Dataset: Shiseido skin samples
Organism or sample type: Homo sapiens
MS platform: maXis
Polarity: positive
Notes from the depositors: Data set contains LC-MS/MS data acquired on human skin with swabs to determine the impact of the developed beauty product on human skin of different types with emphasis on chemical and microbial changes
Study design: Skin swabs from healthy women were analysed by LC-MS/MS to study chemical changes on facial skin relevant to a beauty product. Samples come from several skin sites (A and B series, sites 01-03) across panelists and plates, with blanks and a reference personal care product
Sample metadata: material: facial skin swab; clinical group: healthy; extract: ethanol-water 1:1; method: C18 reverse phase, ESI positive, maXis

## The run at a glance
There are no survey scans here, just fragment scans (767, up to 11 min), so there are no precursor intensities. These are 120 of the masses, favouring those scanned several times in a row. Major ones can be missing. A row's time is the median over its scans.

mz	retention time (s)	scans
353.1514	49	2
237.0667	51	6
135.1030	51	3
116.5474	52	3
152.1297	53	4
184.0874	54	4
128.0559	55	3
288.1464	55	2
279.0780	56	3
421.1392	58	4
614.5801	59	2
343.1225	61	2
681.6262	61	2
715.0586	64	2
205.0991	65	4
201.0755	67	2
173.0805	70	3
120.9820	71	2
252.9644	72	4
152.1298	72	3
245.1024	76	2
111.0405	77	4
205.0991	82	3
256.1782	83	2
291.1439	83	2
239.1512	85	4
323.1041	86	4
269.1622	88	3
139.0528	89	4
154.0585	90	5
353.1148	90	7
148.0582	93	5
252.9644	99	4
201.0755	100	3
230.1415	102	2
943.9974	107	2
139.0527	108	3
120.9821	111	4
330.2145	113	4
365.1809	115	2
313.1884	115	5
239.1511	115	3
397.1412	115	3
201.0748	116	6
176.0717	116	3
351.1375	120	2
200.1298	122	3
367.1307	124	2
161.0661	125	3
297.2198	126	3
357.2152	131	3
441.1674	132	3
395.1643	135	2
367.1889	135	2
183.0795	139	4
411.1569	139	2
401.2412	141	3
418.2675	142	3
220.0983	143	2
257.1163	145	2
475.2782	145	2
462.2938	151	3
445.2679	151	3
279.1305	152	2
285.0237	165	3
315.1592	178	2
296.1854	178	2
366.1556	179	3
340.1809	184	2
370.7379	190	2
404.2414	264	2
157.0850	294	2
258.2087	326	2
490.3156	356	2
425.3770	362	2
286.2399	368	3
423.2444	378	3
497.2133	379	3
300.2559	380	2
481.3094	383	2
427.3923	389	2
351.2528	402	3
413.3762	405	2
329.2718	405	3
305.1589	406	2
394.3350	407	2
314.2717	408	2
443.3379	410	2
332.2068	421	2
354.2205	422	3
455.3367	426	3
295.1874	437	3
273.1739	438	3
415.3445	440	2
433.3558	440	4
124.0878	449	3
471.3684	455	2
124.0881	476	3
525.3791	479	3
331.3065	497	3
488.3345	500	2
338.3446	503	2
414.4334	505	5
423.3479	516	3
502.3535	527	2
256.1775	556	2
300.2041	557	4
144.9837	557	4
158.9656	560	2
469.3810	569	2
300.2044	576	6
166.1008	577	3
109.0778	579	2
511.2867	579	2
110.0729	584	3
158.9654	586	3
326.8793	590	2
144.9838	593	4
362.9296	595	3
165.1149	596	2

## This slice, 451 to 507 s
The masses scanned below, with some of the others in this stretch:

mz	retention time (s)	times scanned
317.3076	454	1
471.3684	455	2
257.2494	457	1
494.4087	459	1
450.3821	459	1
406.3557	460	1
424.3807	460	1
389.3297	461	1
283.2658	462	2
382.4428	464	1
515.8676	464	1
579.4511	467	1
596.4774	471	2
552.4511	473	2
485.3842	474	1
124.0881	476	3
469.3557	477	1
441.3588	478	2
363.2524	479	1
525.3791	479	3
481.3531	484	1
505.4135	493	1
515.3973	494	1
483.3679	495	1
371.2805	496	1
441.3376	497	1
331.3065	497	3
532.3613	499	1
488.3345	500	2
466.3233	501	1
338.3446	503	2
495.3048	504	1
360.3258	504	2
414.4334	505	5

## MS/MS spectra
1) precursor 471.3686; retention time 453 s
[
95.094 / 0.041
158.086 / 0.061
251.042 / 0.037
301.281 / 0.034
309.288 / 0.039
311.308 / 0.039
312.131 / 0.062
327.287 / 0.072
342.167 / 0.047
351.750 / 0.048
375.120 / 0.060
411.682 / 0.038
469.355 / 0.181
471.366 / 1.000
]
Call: Ion formula probably C27H51O6+.

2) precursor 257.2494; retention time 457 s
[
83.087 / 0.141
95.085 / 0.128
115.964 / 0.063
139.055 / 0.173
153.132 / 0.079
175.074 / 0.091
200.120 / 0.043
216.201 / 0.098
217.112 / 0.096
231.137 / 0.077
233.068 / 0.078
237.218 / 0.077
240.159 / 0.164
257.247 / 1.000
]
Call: The ion is C16H33O2+. A better scan would help confirm this.

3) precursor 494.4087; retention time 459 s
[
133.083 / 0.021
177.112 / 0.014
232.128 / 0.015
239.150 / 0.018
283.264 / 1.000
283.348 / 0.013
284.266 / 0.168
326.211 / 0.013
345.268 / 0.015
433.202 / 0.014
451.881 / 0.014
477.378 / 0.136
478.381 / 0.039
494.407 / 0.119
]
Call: The ion is C26H56NO7+. Some main peaks are unassigned, so the spectrum may be mixed.

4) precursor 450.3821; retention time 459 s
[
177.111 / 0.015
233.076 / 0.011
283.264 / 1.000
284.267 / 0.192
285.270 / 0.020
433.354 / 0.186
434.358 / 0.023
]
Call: The ion is C24H52NO6+. Some main peaks are unassigned, so the spectrum may be mixed.

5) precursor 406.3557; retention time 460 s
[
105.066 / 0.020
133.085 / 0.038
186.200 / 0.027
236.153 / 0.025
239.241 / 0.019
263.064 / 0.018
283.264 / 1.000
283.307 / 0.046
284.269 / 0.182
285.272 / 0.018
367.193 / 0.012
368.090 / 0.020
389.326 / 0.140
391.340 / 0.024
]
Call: The ion is C22H48NO5+. Some main peaks are unassigned, so the spectrum may be mixed.

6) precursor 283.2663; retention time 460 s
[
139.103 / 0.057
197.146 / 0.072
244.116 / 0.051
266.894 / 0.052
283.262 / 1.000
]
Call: Ion formula probably C18H35O2+. A better scan would help confirm this.

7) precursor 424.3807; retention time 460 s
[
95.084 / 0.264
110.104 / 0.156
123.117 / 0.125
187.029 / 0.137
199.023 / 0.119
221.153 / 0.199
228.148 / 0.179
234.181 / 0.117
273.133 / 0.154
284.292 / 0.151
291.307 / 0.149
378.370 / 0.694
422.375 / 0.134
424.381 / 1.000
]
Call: Formula candidates: C26H50NO3+ 0.43.

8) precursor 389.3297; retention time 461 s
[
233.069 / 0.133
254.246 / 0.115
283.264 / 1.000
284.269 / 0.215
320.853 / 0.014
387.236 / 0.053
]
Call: [M+H]+ of C22H44O5; probably 2-[2-(2-hydroxyethoxy)ethoxy]ethyl hexadecanoate, CCCCCCCCCCCCCCCC(=O)OCCOCCOCCO or a near isomer.
Peaks: m/z 283.264 C18H35O2+

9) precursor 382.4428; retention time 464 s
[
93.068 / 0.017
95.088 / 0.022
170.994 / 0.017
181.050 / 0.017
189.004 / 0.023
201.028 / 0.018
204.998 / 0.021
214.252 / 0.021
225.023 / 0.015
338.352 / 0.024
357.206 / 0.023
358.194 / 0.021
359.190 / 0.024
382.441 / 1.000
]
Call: Ion formula probably C26H56N+. A better scan would help confirm this.

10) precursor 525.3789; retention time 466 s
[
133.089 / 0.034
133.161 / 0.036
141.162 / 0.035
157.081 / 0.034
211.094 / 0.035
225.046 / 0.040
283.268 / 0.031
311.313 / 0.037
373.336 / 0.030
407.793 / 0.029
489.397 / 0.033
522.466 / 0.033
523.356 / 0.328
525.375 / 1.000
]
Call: The ion is C28H54NaO7+. A better scan would help confirm this.

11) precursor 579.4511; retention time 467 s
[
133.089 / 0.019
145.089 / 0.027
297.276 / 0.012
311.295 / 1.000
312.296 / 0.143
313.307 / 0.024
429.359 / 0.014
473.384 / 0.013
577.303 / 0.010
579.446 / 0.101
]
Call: Ion formula probably C31H63O9+.
Peaks: m/z 311.295 C20H39O2+; m/z 579.446 C31H63O9+ precursor
Structure candidates for C31H62O9 [M+H]+, most likely first: CCCCCCCCCCCCCCCCCC(=O)OCCOCC(COCCOCCOCCO)OCCO (in silico) 10%; other 90%

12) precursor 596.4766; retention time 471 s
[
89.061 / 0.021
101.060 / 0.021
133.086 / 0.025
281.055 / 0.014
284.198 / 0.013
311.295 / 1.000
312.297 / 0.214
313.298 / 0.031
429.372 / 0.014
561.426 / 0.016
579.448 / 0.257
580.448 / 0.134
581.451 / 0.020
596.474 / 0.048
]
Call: Ion formula probably C31H66NO9+.
Peaks: m/z 311.295 C20H39O2+; m/z 579.448 C31H63O9+ (loss of NH3); m/z 580.448 C30H62NO9+ (loss of CH4); m/z 596.474 C31H66NO9+ precursor
Structure candidates for C31H62O9 [M+NH4]+, most likely first: CCCCCCCCCCCCCCCCCC(=O)OCCOCC(COCCOCCOCCO)OCCO (in silico) 10%; CCCCCCCCCCCCCCCCCC(=O)OCCOCC(O)COCCOCCOCCOCCO (in silico) 3%; other 87%

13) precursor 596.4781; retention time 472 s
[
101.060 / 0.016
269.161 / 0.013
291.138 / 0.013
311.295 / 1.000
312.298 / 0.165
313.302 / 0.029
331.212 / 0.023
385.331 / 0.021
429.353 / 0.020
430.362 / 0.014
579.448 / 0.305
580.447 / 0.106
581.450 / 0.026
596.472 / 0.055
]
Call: Ion formula probably C31H66NO9+.
Peaks: m/z 311.295 C20H39O2+; m/z 579.448 C31H63O9+ (loss of NH3); m/z 580.447 C30H62NO9+ (loss of CH4); m/z 596.472 C31H66NO9+ precursor
Structure candidates for C31H62O9 [M+NH4]+, most likely first: CCCCCCCCCCCCCCCCCC(=O)OCCOCC(COCCOCCOCCO)OCCO (in silico) 10%; CCCCCCCCCCCCCCCCCC(=O)OCCOCC(O)COCCOCCOCCOCCO (in silico) 3%; other 87%

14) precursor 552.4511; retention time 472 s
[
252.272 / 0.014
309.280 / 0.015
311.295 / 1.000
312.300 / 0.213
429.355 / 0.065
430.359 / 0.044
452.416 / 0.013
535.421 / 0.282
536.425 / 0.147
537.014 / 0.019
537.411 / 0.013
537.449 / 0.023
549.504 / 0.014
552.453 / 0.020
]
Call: Likely formula C29H58O8 ([M+NH4]+, ion C29H62NO8+). Some main peaks are unassigned, so the spectrum may be mixed.

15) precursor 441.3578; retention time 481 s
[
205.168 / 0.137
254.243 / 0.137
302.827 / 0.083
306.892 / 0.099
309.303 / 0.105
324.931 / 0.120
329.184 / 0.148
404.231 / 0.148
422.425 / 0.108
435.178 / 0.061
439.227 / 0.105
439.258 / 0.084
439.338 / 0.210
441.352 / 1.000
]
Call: Ion formula probably C24H50NaO5+. This ion alone may not settle the call.

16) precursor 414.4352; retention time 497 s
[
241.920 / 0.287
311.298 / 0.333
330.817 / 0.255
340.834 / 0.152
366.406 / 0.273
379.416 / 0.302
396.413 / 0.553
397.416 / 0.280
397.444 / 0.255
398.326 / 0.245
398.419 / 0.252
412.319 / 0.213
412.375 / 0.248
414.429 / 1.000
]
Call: Ion formula probably C26H56NO2+. A better scan would help confirm this. Some main peaks are unassigned, so the spectrum may be mixed.

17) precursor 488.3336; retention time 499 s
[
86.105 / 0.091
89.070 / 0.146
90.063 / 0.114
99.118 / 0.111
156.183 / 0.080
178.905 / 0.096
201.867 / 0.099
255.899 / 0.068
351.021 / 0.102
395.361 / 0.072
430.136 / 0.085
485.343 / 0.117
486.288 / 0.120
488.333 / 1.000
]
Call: By mass alone: 99.118 C7H15+, 89.070 C3H9N2O+.

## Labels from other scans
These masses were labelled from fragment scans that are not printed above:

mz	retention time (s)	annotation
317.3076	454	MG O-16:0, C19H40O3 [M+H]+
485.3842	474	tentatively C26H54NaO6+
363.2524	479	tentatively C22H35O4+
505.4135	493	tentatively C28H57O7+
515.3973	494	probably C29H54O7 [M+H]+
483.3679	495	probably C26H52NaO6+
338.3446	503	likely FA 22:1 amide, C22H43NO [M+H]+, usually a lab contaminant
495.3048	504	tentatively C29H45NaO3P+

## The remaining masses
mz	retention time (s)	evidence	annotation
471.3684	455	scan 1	tentatively C27H51O6+
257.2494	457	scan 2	probably C16H33O2+
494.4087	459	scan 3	probably C26H56NO7+ (the spectrum may be mixed)
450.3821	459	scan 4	probably C24H52NO6+ (the spectrum may be mixed)
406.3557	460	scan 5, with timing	probably [M+NH4]+ of the molecule that gives 389.3297 (C22H44O5), usually a lab contaminant
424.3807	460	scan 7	unknown
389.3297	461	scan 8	likely 2-[2-(2-hydroxyethoxy)ethoxy]ethyl hexadecanoate or an isomer, C22H44O5 [M+H]+, usually a lab contaminant
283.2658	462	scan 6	tentatively C18H35O2+
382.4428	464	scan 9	tentatively C26H56N+
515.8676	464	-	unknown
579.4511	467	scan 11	tentatively C31H63O9+
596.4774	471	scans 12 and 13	tentatively C31H66NO9+
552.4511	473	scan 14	probably C29H58O8 [M+NH4]+ (the spectrum may be mixed)
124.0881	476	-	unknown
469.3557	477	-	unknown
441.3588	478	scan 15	tentatively C24H50NaO5+
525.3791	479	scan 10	probably C28H54NaO7+
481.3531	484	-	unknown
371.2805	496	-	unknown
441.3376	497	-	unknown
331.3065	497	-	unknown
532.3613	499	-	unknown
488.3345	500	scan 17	unknown
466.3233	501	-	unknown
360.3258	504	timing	probably [M+Na]+ of the molecule that gives 338.3446 (likely FA 22:1 amide), usually a lab contaminant
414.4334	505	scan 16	tentatively C26H56NO2+ (the spectrum may be mixed)

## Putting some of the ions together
- At 461 s, 2 masses probably come from one molecule, likely 2-[2-(2-hydroxyethoxy)ethoxy]ethyl hexadecanoate or an isomer (C22H44O5), usually a lab contaminant: 389.3297 [M+H]+ and 406.3557 [M+NH4]+.
- At 503 s, 2 masses probably come from one molecule, likely FA 22:1 amide (C22H43NO), usually a lab contaminant: 338.3446 [M+H]+ and 360.3258 [M+Na]+.